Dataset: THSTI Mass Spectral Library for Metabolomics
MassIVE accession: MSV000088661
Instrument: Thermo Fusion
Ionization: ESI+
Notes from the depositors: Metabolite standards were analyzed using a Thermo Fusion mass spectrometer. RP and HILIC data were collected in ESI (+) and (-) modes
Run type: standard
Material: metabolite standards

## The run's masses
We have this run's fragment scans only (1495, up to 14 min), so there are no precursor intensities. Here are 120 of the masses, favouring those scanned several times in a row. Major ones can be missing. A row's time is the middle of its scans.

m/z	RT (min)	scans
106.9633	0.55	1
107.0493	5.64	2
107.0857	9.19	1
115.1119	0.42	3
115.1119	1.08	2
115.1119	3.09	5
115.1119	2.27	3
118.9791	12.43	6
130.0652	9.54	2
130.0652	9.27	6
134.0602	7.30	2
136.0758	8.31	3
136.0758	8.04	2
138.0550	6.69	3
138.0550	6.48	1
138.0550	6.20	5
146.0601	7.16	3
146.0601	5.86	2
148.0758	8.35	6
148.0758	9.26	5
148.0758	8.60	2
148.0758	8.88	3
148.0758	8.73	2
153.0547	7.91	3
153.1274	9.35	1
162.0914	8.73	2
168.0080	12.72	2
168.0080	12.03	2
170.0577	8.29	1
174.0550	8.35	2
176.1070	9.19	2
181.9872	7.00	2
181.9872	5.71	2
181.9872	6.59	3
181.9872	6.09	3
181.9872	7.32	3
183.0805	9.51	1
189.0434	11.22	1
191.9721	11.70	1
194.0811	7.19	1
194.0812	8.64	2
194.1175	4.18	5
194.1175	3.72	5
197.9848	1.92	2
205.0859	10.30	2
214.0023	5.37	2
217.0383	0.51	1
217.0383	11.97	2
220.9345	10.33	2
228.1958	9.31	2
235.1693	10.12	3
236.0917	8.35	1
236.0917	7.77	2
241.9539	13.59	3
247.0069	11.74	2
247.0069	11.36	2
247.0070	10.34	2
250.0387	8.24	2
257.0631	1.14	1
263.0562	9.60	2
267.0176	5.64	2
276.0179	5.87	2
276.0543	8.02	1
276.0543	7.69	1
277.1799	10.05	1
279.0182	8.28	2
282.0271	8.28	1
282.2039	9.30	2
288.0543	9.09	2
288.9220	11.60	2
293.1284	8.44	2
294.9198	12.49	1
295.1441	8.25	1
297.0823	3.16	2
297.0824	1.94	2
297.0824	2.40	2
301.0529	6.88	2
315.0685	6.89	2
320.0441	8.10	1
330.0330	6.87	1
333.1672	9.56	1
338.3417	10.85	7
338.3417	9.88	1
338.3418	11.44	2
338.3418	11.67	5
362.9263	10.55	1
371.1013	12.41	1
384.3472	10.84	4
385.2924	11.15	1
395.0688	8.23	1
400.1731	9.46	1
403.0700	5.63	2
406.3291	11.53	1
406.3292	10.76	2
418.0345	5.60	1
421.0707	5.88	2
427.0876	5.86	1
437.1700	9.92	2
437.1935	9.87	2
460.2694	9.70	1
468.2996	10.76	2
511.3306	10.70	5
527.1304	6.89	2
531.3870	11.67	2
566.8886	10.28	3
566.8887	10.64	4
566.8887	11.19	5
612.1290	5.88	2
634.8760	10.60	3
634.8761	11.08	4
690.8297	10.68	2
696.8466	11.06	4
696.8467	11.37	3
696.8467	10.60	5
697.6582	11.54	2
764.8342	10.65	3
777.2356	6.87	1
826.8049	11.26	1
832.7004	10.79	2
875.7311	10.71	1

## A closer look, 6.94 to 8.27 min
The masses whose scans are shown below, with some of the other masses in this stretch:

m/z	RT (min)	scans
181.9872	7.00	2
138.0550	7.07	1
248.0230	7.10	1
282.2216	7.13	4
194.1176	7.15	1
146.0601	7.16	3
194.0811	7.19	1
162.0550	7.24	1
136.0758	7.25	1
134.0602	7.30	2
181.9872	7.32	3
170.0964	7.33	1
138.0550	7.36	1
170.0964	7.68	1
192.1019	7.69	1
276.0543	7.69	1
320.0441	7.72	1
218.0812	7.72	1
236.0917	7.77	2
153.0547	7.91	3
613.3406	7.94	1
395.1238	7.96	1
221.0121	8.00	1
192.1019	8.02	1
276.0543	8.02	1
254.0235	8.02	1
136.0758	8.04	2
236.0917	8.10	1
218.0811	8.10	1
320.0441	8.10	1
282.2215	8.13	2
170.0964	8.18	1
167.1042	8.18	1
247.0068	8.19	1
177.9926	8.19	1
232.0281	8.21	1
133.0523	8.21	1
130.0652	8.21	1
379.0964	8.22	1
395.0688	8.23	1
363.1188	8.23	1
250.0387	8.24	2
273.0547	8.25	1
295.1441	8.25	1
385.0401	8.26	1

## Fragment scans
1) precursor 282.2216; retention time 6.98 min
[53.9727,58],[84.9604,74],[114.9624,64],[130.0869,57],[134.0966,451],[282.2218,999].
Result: Likely formula C20H27N ([M+H]+, ion C20H28N+).
Peaks: 134.0966: C9H12N+ (loss of C11H16) | 282.2218: C20H28N+ precursor

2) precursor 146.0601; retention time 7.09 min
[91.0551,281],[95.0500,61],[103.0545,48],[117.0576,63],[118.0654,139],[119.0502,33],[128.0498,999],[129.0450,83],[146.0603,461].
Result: The ion is C9H8NO+.
Peaks: 91.0551: C7H7+ (loss of C2HNO) | 103.0545: C8H7+ (loss of HNCO) | 118.0654: C8H8N+ (loss of CO) | 128.0498: C9H6N+ (loss of H2O) | 146.0603: C9H8NO+ precursor

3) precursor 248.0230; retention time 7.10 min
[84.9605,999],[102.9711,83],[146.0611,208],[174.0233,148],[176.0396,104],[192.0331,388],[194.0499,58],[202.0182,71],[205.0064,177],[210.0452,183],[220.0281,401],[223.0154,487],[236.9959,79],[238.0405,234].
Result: Reads as calcium adduct ion (CaC10H10NO4+).

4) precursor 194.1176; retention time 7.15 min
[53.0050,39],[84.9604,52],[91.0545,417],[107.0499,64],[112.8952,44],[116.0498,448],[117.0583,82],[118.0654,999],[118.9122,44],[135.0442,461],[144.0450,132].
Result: The ion is C11H16NO2+.
Chance of each structure for C11H15NO2 [M+H]+: 1,3-Benzodioxolylbutanamine, CCC(N)Cc1ccc2c(c1)OCO2 (12%) | something else (88%)
Peaks: 91.0545: C7H7+ (loss of C4H9NO2) | 107.0499: C7H7O+ (loss of C4H9NO) | 116.0498: C8H6N+ | 118.0654: C8H8N+ (loss of C3H8O2) | 135.0442: C8H7O2+ (loss of C3H9N)

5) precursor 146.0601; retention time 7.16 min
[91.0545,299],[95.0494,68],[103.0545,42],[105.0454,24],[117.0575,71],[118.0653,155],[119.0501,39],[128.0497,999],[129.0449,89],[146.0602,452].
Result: The ion is C9H8NO+. Likely class: Isoquinolines and derivatives.
Peaks: 91.0545: C7H7+ (loss of C2HNO) | 103.0545: C8H7+ (loss of HNCO) | 118.0653: C8H8N+ (loss of CO) | 128.0497: C9H6N+ (loss of H2O) | 146.0602: C9H8NO+ precursor

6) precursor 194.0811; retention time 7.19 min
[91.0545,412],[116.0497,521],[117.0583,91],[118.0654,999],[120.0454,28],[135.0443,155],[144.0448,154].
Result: Likely formula C10H11NO3 ([M+H]+, ion C10H12NO3+).
Peaks: 91.0545: C7H7+ (loss of C3H5NO3) | 116.0497: C8H6N+ (loss of C2H6O3) | 118.0654: C8H8N+ (loss of C2H4O3) | 135.0443: C8H7O2+ (loss of C2H5NO) | 144.0448: C9H6NO+

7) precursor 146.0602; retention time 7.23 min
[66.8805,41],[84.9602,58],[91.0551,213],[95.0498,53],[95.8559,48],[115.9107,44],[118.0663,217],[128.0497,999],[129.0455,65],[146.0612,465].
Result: The ion is C9H8NO+. Likely class: Isoquinolines and derivatives.
Peaks: 91.0551: C7H7+ (loss of C2HNO) | 118.0663: C8H8N+ (loss of CO) | 128.0497: C9H6N+ (loss of H2O) | 146.0612: C9H8NO+ precursor

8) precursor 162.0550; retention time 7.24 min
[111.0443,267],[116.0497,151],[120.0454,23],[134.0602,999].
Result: Likely formula C9H7NO2 ([M+H]+, ion C9H8NO2+).
Peaks: 116.0497: C8H6N+ (loss of CH2O2) | 134.0602: C8H8NO+ (loss of CO)

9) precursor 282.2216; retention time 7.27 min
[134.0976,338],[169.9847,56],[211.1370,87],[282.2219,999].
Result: Likely formula C20H27N ([M+H]+, ion C20H28N+). Likely class: Benzene and substituted derivatives.
Peaks: 134.0976: C9H12N+ (loss of C11H16) | 211.1370: C15H17N+• | 282.2219: C20H28N+ precursor

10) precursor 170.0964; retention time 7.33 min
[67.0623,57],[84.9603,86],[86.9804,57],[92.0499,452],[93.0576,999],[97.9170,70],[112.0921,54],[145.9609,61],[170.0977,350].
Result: The ion is C12H12N+. Likely class: Benzene and substituted derivatives.
Peaks: 92.0499: C6H6N+ (loss of C6H6) | 93.0576: C6H7N+• | 170.0977: C12H12N+ precursor

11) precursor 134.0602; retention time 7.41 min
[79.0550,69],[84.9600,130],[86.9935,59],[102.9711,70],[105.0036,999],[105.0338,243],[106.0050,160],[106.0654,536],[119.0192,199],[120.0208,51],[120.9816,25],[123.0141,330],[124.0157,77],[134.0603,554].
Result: The ion is C8H8NO+. May be an in-source fragment. Some main peaks are unassigned, so the spectrum may be mixed.

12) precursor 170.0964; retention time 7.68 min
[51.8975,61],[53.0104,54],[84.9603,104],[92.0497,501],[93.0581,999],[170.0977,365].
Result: The ion is C12H12N+. Likely class: Benzene and substituted derivatives.
Peaks: 92.0497: C6H6N+ (loss of C6H6) | 93.0581: C6H7N+• | 170.0977: C12H12N+ precursor

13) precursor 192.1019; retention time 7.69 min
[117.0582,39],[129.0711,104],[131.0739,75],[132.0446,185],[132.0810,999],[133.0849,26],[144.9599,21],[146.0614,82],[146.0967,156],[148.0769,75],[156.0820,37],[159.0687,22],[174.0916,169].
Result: The ion is C11H14NO2+.
Peaks: 129.0711: C10H9+ (loss of CH5NO2) | 132.0446: C8H6NO+ (loss of C3H8O) | 132.0810: C9H10N+ (loss of C2H4O2) | 146.0614: C9H8NO+ (loss of C2H6O) | 146.0967: C10H12N+ (loss of CH2O2) | 148.0769: C9H10NO+ (loss of C2H4O) | 174.0916: C11H12NO+ (loss of H2O)

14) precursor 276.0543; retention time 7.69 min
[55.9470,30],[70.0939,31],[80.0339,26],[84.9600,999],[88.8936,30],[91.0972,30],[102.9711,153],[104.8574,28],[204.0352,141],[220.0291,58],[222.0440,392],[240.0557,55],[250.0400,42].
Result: Reads as calcium adduct ion (CaC12H14NO4+).

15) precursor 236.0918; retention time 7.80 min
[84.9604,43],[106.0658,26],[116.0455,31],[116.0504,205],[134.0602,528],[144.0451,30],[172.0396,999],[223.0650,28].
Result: Likely formula C12H13NO4 ([M+H]+, ion C12H14NO4+).
Peaks: 116.0504: C8H6N+ (loss of C4H8O4) | 134.0602: C8H8NO+ (loss of C4H6O3) | 172.0396: C10H6NO2+

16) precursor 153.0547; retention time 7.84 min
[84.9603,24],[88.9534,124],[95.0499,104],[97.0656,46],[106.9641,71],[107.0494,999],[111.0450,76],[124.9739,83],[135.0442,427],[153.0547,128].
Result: The ion is C8H9O3+.
Peaks: 95.0499: C6H7O+ (loss of C2H2O2) | 97.0656: C6H9O+ (loss of C2O2) | 107.0494: C7H7O+ (loss of CH2O2) | 111.0450: C6H7O2+ (loss of C2H2O) | 135.0442: C8H7O2+ (loss of H2O) | 153.0547: C8H9O3+ precursor

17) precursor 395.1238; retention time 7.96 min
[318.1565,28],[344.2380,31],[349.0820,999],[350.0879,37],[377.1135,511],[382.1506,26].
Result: Ion formula probably C21H19N2O6+.
Chance of each structure for C21H18N2O6 [M+H]+: CCOC(=O)c1cnc2ccc(C(=O)OC)cc2c1Nc1cccc(C(=O)O)c1 (35%) | CCOC(=O)c1cnc2ccc(C(=O)OC)cc2c1Nc1ccc(C(=O)O)cc1 (3%) | something else (62%)
Peaks: 349.0820: C19H13N2O5+ (loss of C2H6O) | 377.1135: C21H17N2O5+ (loss of H2O)

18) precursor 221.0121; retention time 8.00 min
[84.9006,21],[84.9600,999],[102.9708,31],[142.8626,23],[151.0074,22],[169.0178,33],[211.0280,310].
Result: Likely inorganic or metal-containing ion.

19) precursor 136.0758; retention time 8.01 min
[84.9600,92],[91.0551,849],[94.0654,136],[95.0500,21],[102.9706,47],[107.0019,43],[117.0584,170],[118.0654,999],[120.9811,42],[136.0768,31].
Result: The ion is C8H10NO+.
Peaks: 91.0551: C7H7+ (loss of CH3NO) | 94.0654: C6H8N+ (loss of C2H2O) | 117.0584: C8H7N+• | 118.0654: C8H8N+ (loss of H2O) | 136.0768: C8H10NO+ precursor

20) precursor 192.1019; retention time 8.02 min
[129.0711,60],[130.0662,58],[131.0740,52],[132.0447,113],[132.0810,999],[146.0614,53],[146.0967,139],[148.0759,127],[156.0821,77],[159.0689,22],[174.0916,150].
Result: The ion is C11H14NO2+.
Peaks: 129.0711: C10H9+ (loss of CH5NO2) | 130.0662: C9H8N+ (loss of C2H6O2) | 132.0447: C8H6NO+ (loss of C3H8O) | 132.0810: C9H10N+ (loss of C2H4O2) | 146.0614: C9H8NO+ (loss of C2H6O) | 146.0967: C10H12N+ (loss of CH2O2) | 148.0759: C9H10NO+ (loss of C2H4O) | 156.0821: C11H10N+ (loss of 2 H2O) | 174.0916: C11H12NO+ (loss of H2O)

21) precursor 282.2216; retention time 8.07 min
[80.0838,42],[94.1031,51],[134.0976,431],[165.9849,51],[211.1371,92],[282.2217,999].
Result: Likely formula C20H27N ([M+H]+, ion C20H28N+).
Peaks: 134.0976: C9H12N+ (loss of C11H16) | 211.1371: C15H17N+• | 282.2217: C20H28N+ precursor

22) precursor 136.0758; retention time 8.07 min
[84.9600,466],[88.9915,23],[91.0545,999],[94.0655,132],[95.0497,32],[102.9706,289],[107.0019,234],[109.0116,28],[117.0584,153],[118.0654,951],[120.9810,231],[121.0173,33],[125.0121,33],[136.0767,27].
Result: The ion is C8H10NO+.
Peaks: 91.0545: C7H7+ (loss of CH3NO) | 94.0655: C6H8N+ (loss of C2H2O) | 117.0584: C8H7N+• | 118.0654: C8H8N+ (loss of H2O) | 136.0767: C8H10NO+ precursor

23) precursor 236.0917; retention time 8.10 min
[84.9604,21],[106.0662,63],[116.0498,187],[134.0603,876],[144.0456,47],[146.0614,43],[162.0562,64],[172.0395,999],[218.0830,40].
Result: Likely formula C12H13NO4 ([M+H]+, ion C12H14NO4+).
Peaks: 106.0662: C7H8N+ (loss of C5H6O4) | 116.0498: C8H6N+ (loss of C4H8O4) | 134.0603: C8H8NO+ (loss of C4H6O3) | 144.0456: C9H6NO+ (loss of C3H8O3) | 146.0614: C9H8NO+ (loss of C3H6O3) | 162.0562: C9H8NO2+ (loss of C3H6O2) | 172.0395: C10H6NO2+

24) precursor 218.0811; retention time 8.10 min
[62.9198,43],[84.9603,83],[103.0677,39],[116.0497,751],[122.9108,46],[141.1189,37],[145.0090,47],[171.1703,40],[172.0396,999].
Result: Elutes with scan 23, and the two masses fit one molecule, C12H13NO4, as [M+H]+ there and [M+H-H2O]+ here. The ion is then C12H12NO3+.
Chance of each structure for C12H11NO3 [M+H]+: ethyl 4-hydroxyquinoline-3-carboxylate, CCOC(=O)c1c[nH]c2ccccc2c1=O (18%) | ethyl 2-oxo-1H-cyclohepta[b]pyrrole-3-carboxylate, CCOC(=O)c1c2cccccc-2[nH]c1=O (7%) | ethyl 4-oxo-1H-quinoline-5-carboxylate, CCOC(=O)c1cccc2[nH]ccc(=O)c12 (4%) | something else (71%)
Peaks: 116.0497: C8H6N+ (loss of C4H6O3) | 172.0396: C10H6NO2+ (loss of C2H6O)

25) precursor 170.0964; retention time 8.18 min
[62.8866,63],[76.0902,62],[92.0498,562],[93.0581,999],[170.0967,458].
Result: The ion is C12H12N+. Likely class: Benzene and substituted derivatives.
Peaks: 92.0498: C6H6N+ (loss of C6H6) | 93.0581: C6H7N+• | 170.0967: C12H12N+ precursor

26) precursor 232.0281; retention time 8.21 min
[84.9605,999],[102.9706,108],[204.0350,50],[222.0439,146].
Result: Likely inorganic or metal-containing ion.

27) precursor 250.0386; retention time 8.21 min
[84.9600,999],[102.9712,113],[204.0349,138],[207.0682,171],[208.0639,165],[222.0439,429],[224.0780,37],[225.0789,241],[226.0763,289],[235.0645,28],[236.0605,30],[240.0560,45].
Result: Reads as calcium adduct ion (CaC10H12NO4+).

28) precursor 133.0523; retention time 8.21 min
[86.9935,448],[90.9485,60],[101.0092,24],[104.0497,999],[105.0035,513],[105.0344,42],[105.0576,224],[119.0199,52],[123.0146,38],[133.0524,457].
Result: Losses from the precursor: CO to 105.0576. Small ions: 104.0497 C7H6N+. Formula: undetermined. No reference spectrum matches.

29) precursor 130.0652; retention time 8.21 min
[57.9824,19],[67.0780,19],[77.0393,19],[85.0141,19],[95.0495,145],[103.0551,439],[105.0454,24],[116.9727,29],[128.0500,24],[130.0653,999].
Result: The ion is C9H8N+.
Peaks: 77.0393: C6H5+ (loss of C3H3N) | 103.0551: C8H7+ (loss of HCN) | 130.0653: C9H8N+ precursor

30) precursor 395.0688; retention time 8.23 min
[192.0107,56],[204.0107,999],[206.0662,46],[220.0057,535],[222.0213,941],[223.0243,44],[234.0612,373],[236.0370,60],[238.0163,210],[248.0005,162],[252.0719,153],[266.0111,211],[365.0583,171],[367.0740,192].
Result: Losses from the precursor: CO to 367.0740, CH2O to 365.0583. Candidate ion formulas, none certain: C11H15N4O12+, score 0.45. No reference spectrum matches.

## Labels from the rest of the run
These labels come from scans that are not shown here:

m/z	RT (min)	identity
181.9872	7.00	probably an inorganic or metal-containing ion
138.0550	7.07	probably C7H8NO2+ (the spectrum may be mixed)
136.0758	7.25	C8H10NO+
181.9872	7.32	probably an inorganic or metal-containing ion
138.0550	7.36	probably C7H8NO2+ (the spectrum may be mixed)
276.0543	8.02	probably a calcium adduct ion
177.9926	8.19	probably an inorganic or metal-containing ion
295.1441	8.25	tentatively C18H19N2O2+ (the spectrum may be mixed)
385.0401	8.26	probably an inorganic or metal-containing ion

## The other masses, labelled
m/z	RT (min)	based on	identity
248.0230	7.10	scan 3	probably a calcium adduct ion
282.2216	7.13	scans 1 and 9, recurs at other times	probably C20H27N [M+H]+ (perhaps background, or a peak's tail)
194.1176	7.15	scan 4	C11H16NO2+
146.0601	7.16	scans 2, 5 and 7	C9H8NO+
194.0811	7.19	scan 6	probably C10H11NO3 [M+H]+
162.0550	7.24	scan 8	probably C9H7NO2 [M+H]+
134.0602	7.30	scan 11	probably C8H8NO+ (the spectrum may be mixed)
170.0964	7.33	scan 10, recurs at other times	C12H12N+ (perhaps background, or a peak's tail)
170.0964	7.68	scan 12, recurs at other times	C12H12N+ (perhaps background, or a peak's tail)
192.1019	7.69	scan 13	C11H14NO2+
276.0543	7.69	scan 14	probably a calcium adduct ion
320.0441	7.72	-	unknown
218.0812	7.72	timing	probably [M+H-H2O]+ of the molecule that gives 236.0917 (C12H13NO4)
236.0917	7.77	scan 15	probably C12H13NO4 [M+H]+
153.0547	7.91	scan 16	C8H9O3+
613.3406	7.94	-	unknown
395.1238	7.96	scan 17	tentatively C21H19N2O6+
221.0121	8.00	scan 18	probably an inorganic or metal-containing ion
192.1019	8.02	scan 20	C11H14NO2+
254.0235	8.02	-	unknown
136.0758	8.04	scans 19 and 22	C8H10NO+
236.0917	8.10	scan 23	probably C12H13NO4 [M+H]+
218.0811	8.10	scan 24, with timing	probably [M+H-H2O]+ of the molecule that gives 236.0917 (C12H13NO4)
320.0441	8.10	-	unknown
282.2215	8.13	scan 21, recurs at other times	probably C20H27N [M+H]+ (perhaps background, or a peak's tail)
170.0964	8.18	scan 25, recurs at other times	C12H12N+ (perhaps background, or a peak's tail)
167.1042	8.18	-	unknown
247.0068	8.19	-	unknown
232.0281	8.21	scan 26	probably an inorganic or metal-containing ion
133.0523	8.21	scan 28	unknown
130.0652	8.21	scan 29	C9H8N+
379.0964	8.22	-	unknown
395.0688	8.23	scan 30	unknown
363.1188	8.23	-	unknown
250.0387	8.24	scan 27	probably a calcium adduct ion
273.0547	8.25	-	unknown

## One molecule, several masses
- At 7.77 min, 2 masses probably come from one molecule, C12H13NO4: 236.0917 [M+H]+ and 218.0812 [M+H-H2O]+.
- At 8.10 min, 2 masses probably come from one molecule, C12H13NO4: 236.0917 [M+H]+ and 218.0811 [M+H-H2O]+.